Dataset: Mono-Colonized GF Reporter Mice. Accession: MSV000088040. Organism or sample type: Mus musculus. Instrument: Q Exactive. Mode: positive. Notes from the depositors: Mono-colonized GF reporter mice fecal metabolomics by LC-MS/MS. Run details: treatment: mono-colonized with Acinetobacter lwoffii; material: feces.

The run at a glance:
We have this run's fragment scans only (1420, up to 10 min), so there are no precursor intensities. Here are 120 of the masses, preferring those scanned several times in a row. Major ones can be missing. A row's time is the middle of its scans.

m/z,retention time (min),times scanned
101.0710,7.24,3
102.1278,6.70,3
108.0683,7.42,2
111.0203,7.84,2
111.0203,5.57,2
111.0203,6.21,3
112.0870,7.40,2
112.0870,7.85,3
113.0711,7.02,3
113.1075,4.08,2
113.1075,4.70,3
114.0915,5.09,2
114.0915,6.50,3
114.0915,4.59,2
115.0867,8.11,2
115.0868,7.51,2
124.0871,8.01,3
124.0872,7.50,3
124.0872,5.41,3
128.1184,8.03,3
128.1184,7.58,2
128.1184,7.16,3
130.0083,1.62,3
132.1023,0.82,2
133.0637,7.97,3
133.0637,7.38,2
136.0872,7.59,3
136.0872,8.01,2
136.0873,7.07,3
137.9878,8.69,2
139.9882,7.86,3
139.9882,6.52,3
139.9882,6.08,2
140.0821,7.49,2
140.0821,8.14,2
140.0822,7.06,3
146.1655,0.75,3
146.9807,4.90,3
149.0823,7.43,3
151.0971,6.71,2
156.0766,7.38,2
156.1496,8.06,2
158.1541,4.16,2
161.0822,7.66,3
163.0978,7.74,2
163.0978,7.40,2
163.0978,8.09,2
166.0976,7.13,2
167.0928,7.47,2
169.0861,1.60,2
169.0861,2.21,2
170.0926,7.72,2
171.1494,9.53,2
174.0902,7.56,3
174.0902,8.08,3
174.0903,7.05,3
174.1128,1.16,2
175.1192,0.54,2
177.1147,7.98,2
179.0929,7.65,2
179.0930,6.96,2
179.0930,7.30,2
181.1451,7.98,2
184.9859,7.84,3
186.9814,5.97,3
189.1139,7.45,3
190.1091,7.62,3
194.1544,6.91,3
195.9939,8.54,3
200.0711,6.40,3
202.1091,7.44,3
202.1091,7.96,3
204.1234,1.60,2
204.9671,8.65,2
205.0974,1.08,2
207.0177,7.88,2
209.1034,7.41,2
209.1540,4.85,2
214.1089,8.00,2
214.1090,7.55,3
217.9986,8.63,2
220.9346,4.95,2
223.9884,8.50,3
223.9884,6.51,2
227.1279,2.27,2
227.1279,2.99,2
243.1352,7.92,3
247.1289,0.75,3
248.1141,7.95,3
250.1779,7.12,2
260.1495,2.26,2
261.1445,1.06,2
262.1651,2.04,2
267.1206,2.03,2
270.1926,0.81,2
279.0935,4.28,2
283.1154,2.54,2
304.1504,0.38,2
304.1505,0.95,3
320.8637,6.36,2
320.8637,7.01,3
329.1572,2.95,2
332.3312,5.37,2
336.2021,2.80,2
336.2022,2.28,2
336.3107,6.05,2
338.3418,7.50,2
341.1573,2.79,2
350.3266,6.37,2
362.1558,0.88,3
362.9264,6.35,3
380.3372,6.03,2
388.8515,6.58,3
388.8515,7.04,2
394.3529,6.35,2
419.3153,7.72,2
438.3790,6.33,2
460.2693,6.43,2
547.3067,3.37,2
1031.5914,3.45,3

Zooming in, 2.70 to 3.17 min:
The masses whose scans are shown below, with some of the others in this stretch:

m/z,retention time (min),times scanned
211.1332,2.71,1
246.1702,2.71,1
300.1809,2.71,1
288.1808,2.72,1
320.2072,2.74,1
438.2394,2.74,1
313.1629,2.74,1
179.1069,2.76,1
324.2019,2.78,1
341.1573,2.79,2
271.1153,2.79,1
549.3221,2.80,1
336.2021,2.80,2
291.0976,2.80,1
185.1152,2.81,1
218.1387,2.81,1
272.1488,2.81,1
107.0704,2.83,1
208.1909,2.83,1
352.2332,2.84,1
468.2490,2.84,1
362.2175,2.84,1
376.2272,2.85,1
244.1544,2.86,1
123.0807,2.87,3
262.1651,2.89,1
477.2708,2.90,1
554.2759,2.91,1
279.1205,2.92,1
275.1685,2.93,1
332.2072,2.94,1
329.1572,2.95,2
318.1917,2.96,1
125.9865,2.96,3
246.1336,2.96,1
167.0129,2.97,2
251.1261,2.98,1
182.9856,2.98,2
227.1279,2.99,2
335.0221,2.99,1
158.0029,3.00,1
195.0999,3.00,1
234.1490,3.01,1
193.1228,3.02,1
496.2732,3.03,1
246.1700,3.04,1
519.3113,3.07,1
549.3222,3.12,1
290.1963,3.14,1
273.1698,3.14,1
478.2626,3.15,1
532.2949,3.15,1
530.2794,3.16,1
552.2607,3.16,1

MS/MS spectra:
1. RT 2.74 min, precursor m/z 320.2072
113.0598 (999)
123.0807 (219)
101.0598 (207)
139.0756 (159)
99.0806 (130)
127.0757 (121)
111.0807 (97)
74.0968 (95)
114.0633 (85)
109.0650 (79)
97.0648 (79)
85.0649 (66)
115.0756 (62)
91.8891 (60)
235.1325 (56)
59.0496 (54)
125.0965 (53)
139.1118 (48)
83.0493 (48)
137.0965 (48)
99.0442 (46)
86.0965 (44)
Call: Likely formula C15H26O6 ([M+NH4]+, ion C15H30NO6+).
Annotated peaks: 235.1325 C14H19O3+ | 139.1118 C9H15O+ loss of C6H15NO5 | 139.0756 C8H11O2+ | 137.0965 C9H13O+ | 127.0757 C7H11O2+ loss of C8H19NO4 | 125.0965 C8H13O+ loss of C7H17NO5 | 123.0807 C8H11O+ | 115.0756 C6H11O2+ | 113.0598 C6H9O2+ | 111.0807 C7H11O+ | 109.0650 C7H9O+ | 101.0598 C5H9O2+ | 99.0806 C6H11O+ | 99.0442 C5H7O2+ | 97.0648 C6H9O+ | 85.0649 C5H9O+ | 83.0493 C5H7O+ | 59.0496 C3H7O+
Chance of each structure for C15H26O6 [M+NH4]+: CC1(C)OCC(C2OC(C)(C)OC2C2COC(C)(C)O2)O1 0.21 | other 0.79

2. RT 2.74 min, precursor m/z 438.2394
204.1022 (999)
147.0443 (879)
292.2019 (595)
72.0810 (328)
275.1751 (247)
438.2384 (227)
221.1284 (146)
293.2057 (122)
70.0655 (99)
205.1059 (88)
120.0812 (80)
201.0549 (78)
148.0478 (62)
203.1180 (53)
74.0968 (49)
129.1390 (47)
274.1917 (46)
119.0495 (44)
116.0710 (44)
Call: Level 3: C25H31N3O4 | [M+H]+ | Dicoumaroyl Spermidine or isomer | O=C(C=Cc1ccc(O)cc1)NCCCCNCCCNC(=O)C=Cc1ccc(O)cc1. Class: Benzenoids / Benzene and substituted derivatives.
Annotated peaks: 438.2384 C25H32N3O4+ (precursor) | 292.2019 C16H26N3O2+ loss of C9H6O2 | 275.1751 C16H23N2O2+ loss of C9H9NO2 | 274.1917 C16H24N3O+ loss of C9H8O3 | 221.1284 C12H17N2O2+ | 204.1022 C12H14NO2+ | 203.1180 C12H15N2O+ | 147.0443 C9H7O2+ | 129.1390 C7H17N2+ | 119.0495 C8H7O+ | 72.0810 C4H10N+

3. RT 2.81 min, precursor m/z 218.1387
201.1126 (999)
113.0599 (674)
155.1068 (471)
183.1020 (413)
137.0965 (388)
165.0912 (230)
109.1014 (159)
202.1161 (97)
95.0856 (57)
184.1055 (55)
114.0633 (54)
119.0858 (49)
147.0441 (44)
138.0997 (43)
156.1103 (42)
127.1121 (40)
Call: Likely formula C10H16O4 ([M+NH4]+, ion C10H20NO4+).
Annotated peaks: 201.1126 C10H17O4+ loss of NH3 | 183.1020 C10H15O3+ loss of H2O + NH3 | 165.0912 C10H13O2+ loss of 2 H2O + NH3 | 155.1068 C9H15O2+ loss of CH5NO2 | 137.0965 C9H13O+ | 127.1121 C8H15O+ loss of C2H5NO3 | 119.0858 C9H11+ | 113.0599 C6H9O2+ loss of C4H11NO2 | 109.1014 C8H13+ loss of C2H7NO4 | 95.0856 C7H11+ loss of C3H9NO4

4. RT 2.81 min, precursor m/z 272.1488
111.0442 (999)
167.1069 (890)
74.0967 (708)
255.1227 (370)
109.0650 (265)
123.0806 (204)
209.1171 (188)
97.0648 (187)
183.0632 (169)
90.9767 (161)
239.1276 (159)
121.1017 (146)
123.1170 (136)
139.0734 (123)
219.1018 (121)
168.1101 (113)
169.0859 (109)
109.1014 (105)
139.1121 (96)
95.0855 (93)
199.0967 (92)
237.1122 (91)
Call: The ion is C13H22NO5+.
Annotated peaks: 255.1227 C13H19O5+ loss of NH3 | 237.1122 C13H17O4+ loss of H2O + NH3 | 219.1018 C13H15O3+ loss of 2 H2O + NH3 | 209.1171 C12H17O3+ loss of CH5NO2 | 199.0967 C10H15O4+ loss of C3H7NO | 169.0859 C9H13O3+ loss of C4H9NO2 | 167.1069 C10H15O2+ loss of C3H7NO3 | 139.1121 C9H15O+ loss of C4H7NO4 | 123.1170 C9H15+ loss of C4H7NO5 | 123.0806 C8H11O+ loss of C5H11NO4 | 121.1017 C9H13+ loss of C4H9NO5 | 111.0442 C6H7O2+ loss of C7H15NO3 | 109.1014 C8H13+ loss of C5H9NO5 | 109.0650 C7H9O+ loss of C6H13NO4 | 97.0648 C6H9O+ loss of C7H13NO4 | 95.0855 C7H11+ loss of C6H11NO5

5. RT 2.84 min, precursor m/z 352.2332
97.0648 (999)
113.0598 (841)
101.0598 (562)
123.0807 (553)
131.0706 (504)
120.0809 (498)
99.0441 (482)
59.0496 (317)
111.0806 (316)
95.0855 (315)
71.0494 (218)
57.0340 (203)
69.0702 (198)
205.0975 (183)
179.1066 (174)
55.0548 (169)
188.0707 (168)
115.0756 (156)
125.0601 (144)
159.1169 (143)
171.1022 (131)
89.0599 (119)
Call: The ion is C16H34NO7+. Likely class: Organooxygen compounds.
Annotated peaks: 179.1066 C11H15O2+ | 171.1022 C9H15O3+ | 159.1169 C12H15+ | 131.0706 C6H11O3+ | 125.0601 C7H9O2+ | 123.0807 C8H11O+ | 115.0756 C6H11O2+ | 113.0598 C6H9O2+ | 111.0806 C7H11O+ | 101.0598 C5H9O2+ | 99.0441 C5H7O2+ | 97.0648 C6H9O+ | 95.0855 C7H11+ | 89.0599 C4H9O2+ | 71.0494 C4H7O+ | 69.0702 C5H9+ | 59.0496 C3H7O+ | 57.0340 C3H5O+ | 55.0548 C4H7+

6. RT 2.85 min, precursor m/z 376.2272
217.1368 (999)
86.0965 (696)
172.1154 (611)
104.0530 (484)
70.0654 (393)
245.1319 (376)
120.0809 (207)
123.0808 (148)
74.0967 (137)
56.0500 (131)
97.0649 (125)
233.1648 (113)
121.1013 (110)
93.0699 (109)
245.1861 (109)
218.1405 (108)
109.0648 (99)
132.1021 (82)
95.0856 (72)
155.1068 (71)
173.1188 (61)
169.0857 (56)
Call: By mass alone: 155.1068 C9H15O2+, 132.1021 C6H14NO2+, 123.0808 C8H11O+, 121.1013 C9H13+, 120.0809 C8H10N+, 109.0648 C7H9O+, 97.0649 C6H9O+, 95.0856 C7H11+, 93.0699 C7H9+, 86.0965 C5H12N+, 74.0967 C4H12N+, 70.0654 C4H8N+, 56.0500 C3H6N+. Formula candidates: C17H34N3O4S+, score 0.34.

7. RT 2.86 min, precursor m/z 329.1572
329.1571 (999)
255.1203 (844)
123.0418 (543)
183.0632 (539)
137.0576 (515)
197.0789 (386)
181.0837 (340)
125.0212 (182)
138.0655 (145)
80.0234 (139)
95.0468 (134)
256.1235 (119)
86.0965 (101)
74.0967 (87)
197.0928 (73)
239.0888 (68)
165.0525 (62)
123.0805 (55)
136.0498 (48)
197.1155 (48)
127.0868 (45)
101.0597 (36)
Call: By mass alone: 127.0868 C6H11N2O+, 123.0805 C8H11O+, 86.0965 C5H12N+, 74.0967 C4H12N+.

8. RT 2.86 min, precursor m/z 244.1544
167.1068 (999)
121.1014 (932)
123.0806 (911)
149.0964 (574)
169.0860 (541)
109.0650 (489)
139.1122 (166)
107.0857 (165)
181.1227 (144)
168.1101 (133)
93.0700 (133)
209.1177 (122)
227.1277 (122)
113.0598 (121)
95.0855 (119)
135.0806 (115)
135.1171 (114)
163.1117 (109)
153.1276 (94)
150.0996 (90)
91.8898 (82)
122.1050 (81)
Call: The ion is C12H22NO4+.
Annotated peaks: 227.1277 C12H19O4+ loss of NH3 | 209.1177 C12H17O3+ loss of H2O + NH3 | 181.1227 C11H17O2+ loss of CH5NO2 | 169.0860 C9H13O3+ loss of C3H9NO | 167.1068 C10H15O2+ loss of C2H7NO2 | 163.1117 C11H15O+ | 153.1276 C10H17O+ loss of C2H5NO3 | 149.0964 C10H13O+ | 139.1122 C9H15O+ loss of C3H7NO3 | 135.1171 C10H15+ loss of C2H7NO4 | 135.0806 C9H11O+ | 123.0806 C8H11O+ loss of C4H11NO3 | 121.1014 C9H13+ loss of C3H9NO4 | 113.0598 C6H9O2+ loss of C6H13NO2 | 109.0650 C7H9O+ loss of C5H13NO3 | 107.0857 C8H11+ loss of C4H11NO4 | 95.0855 C7H11+ loss of C5H11NO4 | 93.0700 C7H9+ loss of C5H13NO4

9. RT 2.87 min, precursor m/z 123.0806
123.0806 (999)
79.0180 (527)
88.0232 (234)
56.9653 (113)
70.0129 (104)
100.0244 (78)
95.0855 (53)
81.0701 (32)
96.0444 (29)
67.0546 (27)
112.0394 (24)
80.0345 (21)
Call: Likely formula C8H10O ([M+H]+, ion C8H11O+).
Annotated peaks: 123.0806 C8H11O+ (precursor) | 95.0855 C7H11+ loss of CO | 81.0701 C6H9+ loss of C2H2O | 79.0180 C5H3O+ loss of C3H8 | 67.0546 C5H7+ loss of C3H4O

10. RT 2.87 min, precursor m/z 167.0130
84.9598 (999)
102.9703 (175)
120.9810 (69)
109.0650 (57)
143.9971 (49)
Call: Reads as inorganic or metal-containing ion.

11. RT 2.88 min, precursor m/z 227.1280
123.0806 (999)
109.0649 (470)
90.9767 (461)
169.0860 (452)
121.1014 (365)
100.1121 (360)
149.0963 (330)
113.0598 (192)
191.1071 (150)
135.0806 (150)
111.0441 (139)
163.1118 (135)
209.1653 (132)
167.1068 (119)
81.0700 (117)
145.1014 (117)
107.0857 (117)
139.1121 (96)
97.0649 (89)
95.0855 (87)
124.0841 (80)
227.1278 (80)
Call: Likely formula C12H18O4 ([M+H]+, ion C12H19O4+).
Annotated peaks: 227.1278 C12H19O4+ (precursor) | 191.1071 C12H15O2+ loss of 2 H2O | 169.0860 C9H13O3+ loss of C3H6O | 167.1068 C10H15O2+ loss of C2H4O2 | 163.1118 C11H15O+ loss of CH2O2 + H2O | 149.0963 C10H13O+ loss of C2H6O3 | 145.1014 C11H13+ | 139.1121 C9H15O+ loss of C3H4O3 | 135.0806 C9H11O+ loss of C3H8O3 | 123.0806 C8H11O+ loss of C4H8O3 | 121.1014 C9H13+ loss of C3H6O4 | 113.0598 C6H9O2+ loss of C6H10O2 | 111.0441 C6H7O2+ loss of C6H12O2 | 109.0649 C7H9O+ loss of C5H10O3 | 107.0857 C8H11+ loss of C4H8O4 | 97.0649 C6H9O+ loss of C6H10O3 | 95.0855 C7H11+ loss of C5H8O4 | 81.0700 C6H9+ loss of C6H10O4

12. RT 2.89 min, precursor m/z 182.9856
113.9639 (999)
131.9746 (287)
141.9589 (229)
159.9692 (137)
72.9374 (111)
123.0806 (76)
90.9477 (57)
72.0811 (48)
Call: Reads as inorganic or metal-containing ion.

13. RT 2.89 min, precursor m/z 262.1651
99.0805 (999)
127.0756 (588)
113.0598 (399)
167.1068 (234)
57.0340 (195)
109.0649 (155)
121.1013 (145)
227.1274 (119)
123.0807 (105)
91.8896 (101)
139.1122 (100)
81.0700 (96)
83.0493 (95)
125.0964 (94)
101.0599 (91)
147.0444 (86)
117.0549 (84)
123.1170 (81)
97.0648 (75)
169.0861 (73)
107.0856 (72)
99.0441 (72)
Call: Likely formula C12H20O5 ([M+NH4]+, ion C12H24NO5+).
Annotated peaks: 227.1274 C12H19O4+ loss of H2O + NH3 | 169.0861 C9H13O3+ | 167.1068 C10H15O2+ | 139.1122 C9H15O+ loss of C3H9NO4 | 127.0756 C7H11O2+ loss of C5H13NO3 | 125.0964 C8H13O+ loss of C4H11NO4 | 123.1170 C9H15+ loss of C3H9NO5 | 123.0807 C8H11O+ | 121.1013 C9H13+ | 117.0549 C5H9O3+ loss of C7H15NO2 | 113.0598 C6H9O2+ loss of C6H15NO3 | 109.0649 C7H9O+ | 107.0856 C8H11+ | 101.0599 C5H9O2+ loss of C7H15NO3 | 99.0805 C6H11O+ loss of C6H13NO4 | 99.0441 C5H7O2+ loss of C7H17NO3 | 97.0648 C6H9O+ loss of C6H15NO4 | 83.0493 C5H7O+ loss of C7H17NO4 | 81.0700 C6H9+ loss of C6H15NO5 | 57.0340 C3H5O+

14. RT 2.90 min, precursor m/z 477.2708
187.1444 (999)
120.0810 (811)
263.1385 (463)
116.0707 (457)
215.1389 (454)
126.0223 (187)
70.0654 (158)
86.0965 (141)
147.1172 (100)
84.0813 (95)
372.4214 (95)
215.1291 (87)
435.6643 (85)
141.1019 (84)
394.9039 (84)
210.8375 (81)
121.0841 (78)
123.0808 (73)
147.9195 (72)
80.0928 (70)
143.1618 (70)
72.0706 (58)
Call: Likely formula C24H36N4O6 ([M+H]+, ion C24H37N4O6+). Likely class: Polypeptides.
Annotated peaks: 263.1385 C14H19N2O3+ | 215.1389 C10H19N2O3+ | 187.1444 C9H19N2O2+ | 147.1172 C11H15+ | 141.1019 C7H13N2O+ | 123.0808 C8H11O+ | 120.0810 C8H10N+ | 116.0707 C5H10NO2+ | 86.0965 C5H12N+ | 84.0813 C5H10N+ | 70.0654 C4H8N+
Chance of each structure for C24H36N4O6 [M+H]+: CCC(C)C(NC(=O)C(N)C(C)O)C(=O)NC(Cc1ccccc1)C(=O)N1CCCC1C(=O)O (in silico) 0.19 | CC(C)CC(NC(=O)C(N)C(C)O)C(=O)NC(Cc1ccccc1)C(=O)N1CCCC1C(=O)O (in silico) 0.03 | other 0.78

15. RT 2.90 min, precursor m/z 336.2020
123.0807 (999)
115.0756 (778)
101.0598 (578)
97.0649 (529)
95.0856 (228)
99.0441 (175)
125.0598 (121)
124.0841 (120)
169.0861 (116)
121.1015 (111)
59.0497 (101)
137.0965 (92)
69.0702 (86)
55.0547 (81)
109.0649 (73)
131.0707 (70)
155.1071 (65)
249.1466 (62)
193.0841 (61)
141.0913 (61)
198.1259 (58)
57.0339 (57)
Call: Likely formula C15H26O7 ([M+NH4]+, ion C15H30NO7+).
Annotated peaks: 169.0861 C9H13O3+ | 155.1071 C9H15O2+ loss of C6H15NO5 | 141.0913 C8H13O2+ loss of C7H17NO5 | 137.0965 C9H13O+ | 131.0707 C6H11O3+ | 125.0598 C7H9O2+ | 123.0807 C8H11O+ | 121.1015 C9H13+ | 115.0756 C6H11O2+ | 109.0649 C7H9O+ | 101.0598 C5H9O2+ | 99.0441 C5H7O2+ | 97.0649 C6H9O+ | 95.0856 C7H11+ | 69.0702 C5H9+ | 59.0497 C3H7O+ | 57.0339 C3H5O+ | 55.0547 C4H7+

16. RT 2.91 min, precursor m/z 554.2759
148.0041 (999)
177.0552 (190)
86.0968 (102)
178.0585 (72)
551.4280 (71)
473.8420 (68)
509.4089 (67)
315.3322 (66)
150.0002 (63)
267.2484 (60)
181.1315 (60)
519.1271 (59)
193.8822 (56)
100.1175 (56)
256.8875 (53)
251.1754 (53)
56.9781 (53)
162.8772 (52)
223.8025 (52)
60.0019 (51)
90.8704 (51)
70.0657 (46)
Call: Best ion formula, uncertain: C26H45NNaO8S+.
Annotated peaks: 177.0552 C10H9O3+ | 148.0041 C2H7NNaO3S+ | 86.0968 C5H12N+ | 70.0657 C4H8N+

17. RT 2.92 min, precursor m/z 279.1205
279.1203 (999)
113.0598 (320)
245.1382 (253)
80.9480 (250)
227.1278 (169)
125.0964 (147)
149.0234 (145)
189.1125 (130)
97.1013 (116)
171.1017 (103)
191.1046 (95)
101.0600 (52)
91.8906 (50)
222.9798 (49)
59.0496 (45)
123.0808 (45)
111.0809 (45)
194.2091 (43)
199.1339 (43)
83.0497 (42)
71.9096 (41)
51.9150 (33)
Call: Likely formula C13H20O5 ([M+Na]+, ion C13H20NaO5+). This scan alone may not settle the call.
Annotated peaks: 279.1203 C13H20NaO5+ (precursor) | 227.1278 C12H19O4+ loss of CHNaO | 199.1339 C11H19O3+ loss of C2HNaO2 | 191.1046 C10H16NaO2+ loss of C3H4O3 | 189.1125 C9H17O4+ loss of C4H3NaO | 171.1017 C9H15O3+ loss of C4H5NaO2 | 149.0234 C8H5O3+ | 125.0964 C8H13O+ loss of C5H7NaO4 | 123.0808 C8H11O+ loss of C5H9NaO4 | 113.0598 C6H9O2+ loss of C7H11NaO3 | 111.0809 C7H11O+ loss of C6H9NaO4 | 101.0600 C5H9O2+ loss of C8H11NaO3 | 97.1013 C7H13+ loss of C6H7NaO5 | 83.0497 C5H7O+ loss of C8H13NaO4 | 59.0496 C3H7O+

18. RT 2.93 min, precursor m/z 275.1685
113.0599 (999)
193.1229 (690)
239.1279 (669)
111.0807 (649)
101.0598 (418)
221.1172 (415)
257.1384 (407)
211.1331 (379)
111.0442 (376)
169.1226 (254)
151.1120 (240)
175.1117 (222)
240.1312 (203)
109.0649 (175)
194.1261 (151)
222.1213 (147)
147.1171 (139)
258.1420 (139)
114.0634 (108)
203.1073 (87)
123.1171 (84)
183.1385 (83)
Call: Likely formula C13H20O5 ([M+NH4]+, ion C13H24NO5+). What was isolated is the M+1 isotope of that ion.

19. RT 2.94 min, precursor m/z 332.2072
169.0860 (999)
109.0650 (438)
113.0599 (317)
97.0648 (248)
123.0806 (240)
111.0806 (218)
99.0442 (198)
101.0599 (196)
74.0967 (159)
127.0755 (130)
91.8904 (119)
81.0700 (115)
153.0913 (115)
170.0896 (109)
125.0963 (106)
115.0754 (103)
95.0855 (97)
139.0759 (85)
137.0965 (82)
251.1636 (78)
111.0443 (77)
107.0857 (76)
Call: The ion is C16H30NO6+.
Annotated peaks: 251.1636 C15H23O3+ | 169.0860 C9H13O3+ loss of C7H17NO3 | 153.0913 C9H13O2+ loss of C7H17NO4 | 139.0759 C8H11O2+ loss of C8H19NO4 | 137.0965 C9H13O+ loss of C7H17NO5 | 127.0755 C7H11O2+ | 125.0963 C8H13O+ | 123.0806 C8H11O+ | 115.0754 C6H11O2+ | 113.0599 C6H9O2+ | 111.0806 C7H11O+ | 111.0443 C6H7O2+ | 109.0650 C7H9O+ | 107.0857 C8H11+ | 101.0599 C5H9O2+ | 99.0442 C5H7O2+ | 97.0648 C6H9O+ | 95.0855 C7H11+ | 81.0700 C6H9+

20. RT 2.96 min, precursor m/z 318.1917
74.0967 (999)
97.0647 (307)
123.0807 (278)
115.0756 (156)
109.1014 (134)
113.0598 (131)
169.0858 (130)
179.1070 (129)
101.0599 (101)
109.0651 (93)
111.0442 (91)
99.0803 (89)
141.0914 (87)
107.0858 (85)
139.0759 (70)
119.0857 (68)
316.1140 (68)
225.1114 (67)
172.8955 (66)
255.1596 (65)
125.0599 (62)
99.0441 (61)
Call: The ion is C15H28NO6+.
Annotated peaks: 255.1596 C14H23O4+ loss of CH5NO2 | 225.1114 C12H17O4+ | 169.0858 C9H13O3+ loss of C6H15NO3 | 141.0914 C8H13O2+ loss of C7H15NO4 | 139.0759 C8H11O2+ loss of C7H17NO4 | 125.0599 C7H9O2+ loss of C8H19NO4 | 123.0807 C8H11O+ loss of C7H17NO5 | 119.0857 C9H11+ | 115.0756 C6H11O2+ | 113.0598 C6H9O2+ | 111.0442 C6H7O2+ | 109.1014 C8H13+ | 109.0651 C7H9O+ | 107.0858 C8H11+ | 101.0599 C5H9O2+ | 99.0803 C6H11O+ | 99.0441 C5H7O2+ | 97.0647 C6H9O+

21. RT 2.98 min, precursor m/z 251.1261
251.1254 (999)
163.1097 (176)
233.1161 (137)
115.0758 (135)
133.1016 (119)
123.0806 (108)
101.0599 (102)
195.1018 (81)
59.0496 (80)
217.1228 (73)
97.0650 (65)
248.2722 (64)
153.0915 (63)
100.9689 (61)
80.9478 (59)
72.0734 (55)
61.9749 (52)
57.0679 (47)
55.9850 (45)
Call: Best ion formula, uncertain: C12H20NaO4+. This scan alone may not settle the call.
Annotated peaks: 251.1254 C12H20NaO4+ (precursor) | 233.1161 C12H18NaO3+ loss of H2O | 195.1018 C11H15O3+ | 163.1097 C9H16NaO+ loss of C3H4O3 | 153.0915 C9H13O2+ loss of C3H7NaO2 | 133.1016 C10H13+ | 123.0806 C8H11O+ loss of C4H9NaO3 | 115.0758 C6H11O2+ loss of C6H9NaO2 | 101.0599 C5H9O2+ loss of C7H11NaO2 | 97.0650 C6H9O+ loss of C6H11NaO3 | 59.0496 C3H7O+ loss of C9H13NaO3

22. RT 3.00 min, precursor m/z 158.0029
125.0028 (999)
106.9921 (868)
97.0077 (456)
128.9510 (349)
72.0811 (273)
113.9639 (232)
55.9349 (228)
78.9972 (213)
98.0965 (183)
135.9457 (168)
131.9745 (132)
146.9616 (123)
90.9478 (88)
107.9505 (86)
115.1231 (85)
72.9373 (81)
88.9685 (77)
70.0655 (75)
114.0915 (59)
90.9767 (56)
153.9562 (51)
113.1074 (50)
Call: Unknown.

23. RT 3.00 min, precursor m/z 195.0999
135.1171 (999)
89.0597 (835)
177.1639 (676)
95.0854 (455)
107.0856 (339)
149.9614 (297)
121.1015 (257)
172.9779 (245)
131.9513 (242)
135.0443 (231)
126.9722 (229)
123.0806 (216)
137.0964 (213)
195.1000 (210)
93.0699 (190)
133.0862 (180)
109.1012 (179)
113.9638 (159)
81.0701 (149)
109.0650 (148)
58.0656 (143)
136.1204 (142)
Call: Best ion formula, uncertain: C9H16NaO3+. The call may need more than this one scan.
Annotated peaks: 195.1000 C9H16NaO3+ (precursor) | 137.0964 C9H13O+ | 133.0862 C6H13O3+ loss of C3H3Na | 123.0806 C8H11O+ | 121.1015 C9H13+ | 109.1012 C8H13+ loss of CH3NaO3 | 109.0650 C7H9O+ | 107.0856 C8H11+ | 95.0854 C7H11+ loss of C2H5NaO3 | 93.0699 C7H9+ | 89.0597 C4H9O2+ loss of C5H7NaO | 81.0701 C6H9+ loss of C3H7NaO3

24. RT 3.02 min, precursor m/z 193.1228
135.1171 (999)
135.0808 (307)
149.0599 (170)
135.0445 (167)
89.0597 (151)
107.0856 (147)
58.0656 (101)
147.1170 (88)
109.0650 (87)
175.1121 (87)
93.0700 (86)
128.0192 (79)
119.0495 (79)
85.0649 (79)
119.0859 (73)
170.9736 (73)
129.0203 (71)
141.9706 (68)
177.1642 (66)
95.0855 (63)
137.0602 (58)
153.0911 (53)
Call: Likely formula C12H16O2 ([M+H]+, ion C12H17O2+).
Annotated peaks: 175.1121 C12H15O+ loss of H2O | 153.0911 C9H13O2+ loss of C3H4 | 149.0599 C9H9O2+ loss of C3H8 | 147.1170 C11H15+ loss of CH2O2 | 137.0602 C8H9O2+ loss of C4H8 | 135.1171 C10H15+ loss of C2H2O2 | 135.0808 C9H11O+ loss of C3H6O | 135.0445 C8H7O2+ loss of C4H10 | 119.0859 C9H11+ loss of C3H6O2 | 119.0495 C8H7O+ loss of C4H10O | 109.0650 C7H9O+ loss of C5H8O | 107.0856 C8H11+ loss of C4H6O2 | 95.0855 C7H11+ loss of C5H6O2 | 93.0700 C7H9+ loss of C5H8O2 | 85.0649 C5H9O+ loss of C7H8O

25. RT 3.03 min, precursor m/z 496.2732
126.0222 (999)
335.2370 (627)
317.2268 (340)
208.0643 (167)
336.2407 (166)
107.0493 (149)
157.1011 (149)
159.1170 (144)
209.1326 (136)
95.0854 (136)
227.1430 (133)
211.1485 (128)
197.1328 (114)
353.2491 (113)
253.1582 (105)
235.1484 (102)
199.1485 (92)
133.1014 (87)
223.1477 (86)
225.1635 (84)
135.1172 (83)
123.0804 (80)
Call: [M+H-H2O]+ of C26H43NO7S; probably CC(CCC(=O)NCCS(=O)(=O)O)C1CCC2C3C(O)CC4CC(=O)CCC4(C)C3CC(O)C12C or a near isomer. Likely class: Steroids and steroid derivatives.
Annotated peaks: 353.2491 C24H33O2+ | 335.2370 C24H31O+ | 317.2268 C24H29+ | 253.1582 C18H21O+ | 235.1484 C18H19+ | 227.1430 C16H19O+ | 225.1635 C17H21+ | 223.1477 C17H19+ | 211.1485 C16H19+ | 209.1326 C16H17+ | 208.0643 C7H14NO4S+ | 199.1485 C15H19+ | 197.1328 C15H17+ | 159.1170 C12H15+ | 157.1011 C12H13+ | 135.1172 C10H15+ | 133.1014 C10H13+ | 126.0222 C2H8NO3S+ | 123.0804 C8H11O+ | 107.0493 C7H7O+ | 95.0854 C7H11+
Chance of each structure: CC(CCC(=O)NCCS(=O)(=O)O)C1CCC2C3C(O)CC4CC(=O)CCC4(C)C3CC(O)C12C as [M+H-H2O]+ 0.19 | CC(CCC(=O)NCCS(=O)(=O)O)C1CCC2C3CCC4CC(=O)CCC4(C)C3=CC(O)C12C as [M+H]+ (in silico) 0.11 | other 0.70

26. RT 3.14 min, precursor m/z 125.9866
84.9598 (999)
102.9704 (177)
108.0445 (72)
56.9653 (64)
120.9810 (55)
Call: Likely calcium adduct ion: CaC3H4NO2+.

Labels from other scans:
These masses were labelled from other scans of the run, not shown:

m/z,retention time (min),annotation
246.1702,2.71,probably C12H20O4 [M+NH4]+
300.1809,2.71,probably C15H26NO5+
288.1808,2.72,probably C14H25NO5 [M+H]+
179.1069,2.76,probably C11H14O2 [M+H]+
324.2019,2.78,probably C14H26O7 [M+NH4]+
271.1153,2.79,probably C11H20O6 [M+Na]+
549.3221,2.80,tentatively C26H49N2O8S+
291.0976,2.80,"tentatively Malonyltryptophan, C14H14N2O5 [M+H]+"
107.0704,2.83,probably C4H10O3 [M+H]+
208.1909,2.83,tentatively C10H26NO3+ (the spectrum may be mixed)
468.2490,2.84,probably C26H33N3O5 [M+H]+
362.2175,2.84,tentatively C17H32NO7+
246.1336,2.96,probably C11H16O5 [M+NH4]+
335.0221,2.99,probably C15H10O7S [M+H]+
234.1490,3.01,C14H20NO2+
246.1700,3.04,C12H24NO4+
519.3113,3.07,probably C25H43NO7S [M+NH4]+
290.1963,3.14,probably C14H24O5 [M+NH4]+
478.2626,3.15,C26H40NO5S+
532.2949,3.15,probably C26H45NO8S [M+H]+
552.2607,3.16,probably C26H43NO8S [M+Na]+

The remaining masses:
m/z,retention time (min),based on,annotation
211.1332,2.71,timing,probably [M+H-H2O]+ of the molecule that gives 246.1702 (C12H20O4)
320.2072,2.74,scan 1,probably C15H26O6 [M+NH4]+
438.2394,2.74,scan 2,"tentatively Dicoumaroyl Spermidine or an isomer, C25H31N3O4 [M+H]+"
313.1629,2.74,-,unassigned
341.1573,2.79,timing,probably [M+Na]+ of the molecule that gives 336.2021 (C15H26O7)
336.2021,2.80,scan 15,probably C15H26O7 [M+NH4]+
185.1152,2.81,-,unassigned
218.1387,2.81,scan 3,probably C10H16O4 [M+NH4]+
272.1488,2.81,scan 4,C13H22NO5+
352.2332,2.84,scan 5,C16H34NO7+
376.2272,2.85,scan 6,unassigned
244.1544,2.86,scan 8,C12H22NO4+
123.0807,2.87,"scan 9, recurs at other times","probably C8H10O [M+H]+ (perhaps background, or a peak's tail)"
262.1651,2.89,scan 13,probably C12H20O5 [M+NH4]+
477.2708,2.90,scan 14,probably C24H36N4O6 [M+H]+
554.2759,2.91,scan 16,tentatively C26H45NNaO8S+
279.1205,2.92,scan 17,probably C13H20O5 [M+Na]+
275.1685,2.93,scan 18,perhaps an isotope peak of C13H24NO5+
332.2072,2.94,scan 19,C16H30NO6+
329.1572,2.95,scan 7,unassigned
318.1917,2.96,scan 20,C15H28NO6+
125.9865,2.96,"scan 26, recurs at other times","probably a calcium adduct ion (perhaps background, or a peak's tail)"
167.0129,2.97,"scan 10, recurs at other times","probably an inorganic or metal-containing ion (perhaps background, or a peak's tail)"
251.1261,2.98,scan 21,tentatively C12H20NaO4+
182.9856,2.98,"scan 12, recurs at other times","probably an inorganic or metal-containing ion (perhaps background, or a peak's tail)"
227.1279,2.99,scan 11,probably C12H18O4 [M+H]+
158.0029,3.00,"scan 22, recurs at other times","unassigned (perhaps background, or a peak's tail)"
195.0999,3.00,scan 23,tentatively C9H16NaO3+
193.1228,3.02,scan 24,probably C12H16O2 [M+H]+
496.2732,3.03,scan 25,"likely CC(CCC(=O)NCCS(=O)(=O)O)C1CCC2C3C(O)CC4CC(=O)CCC4(C)C3CC(O)C12C or an isomer, C26H43NO7S [M+H-H2O]+"
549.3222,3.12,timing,probably [M+NH4]+ of the molecule that gives 532.2949 (C26H45NO8S)
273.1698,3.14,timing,probably [M+H]+ of the molecule that gives 290.1963 (C14H24O5)
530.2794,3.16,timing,probably [M+H]+ of the molecule that gives 552.2607 (C26H43NO8S)

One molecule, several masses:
- At 2.71 min, 2 masses probably come from one molecule, C12H20O4: 246.1702 [M+NH4]+ and 211.1332 [M+H-H2O]+.
- At 2.80 min, 2 masses probably come from one molecule, C15H26O7: 336.2021 [M+NH4]+ and 341.1573 [M+Na]+.
- At 3.14 min, 2 masses probably come from one molecule, C14H24O5: 290.1963 [M+NH4]+ and 273.1698 [M+H]+.
- At 3.15 min, 2 masses probably come from one molecule, C26H45NO8S: 532.2949 [M+H]+ and 549.3222 [M+NH4]+.
- At 3.16 min, 2 masses probably come from one molecule, C26H43NO8S: 552.2607 [M+Na]+ and 530.2794 [M+H]+.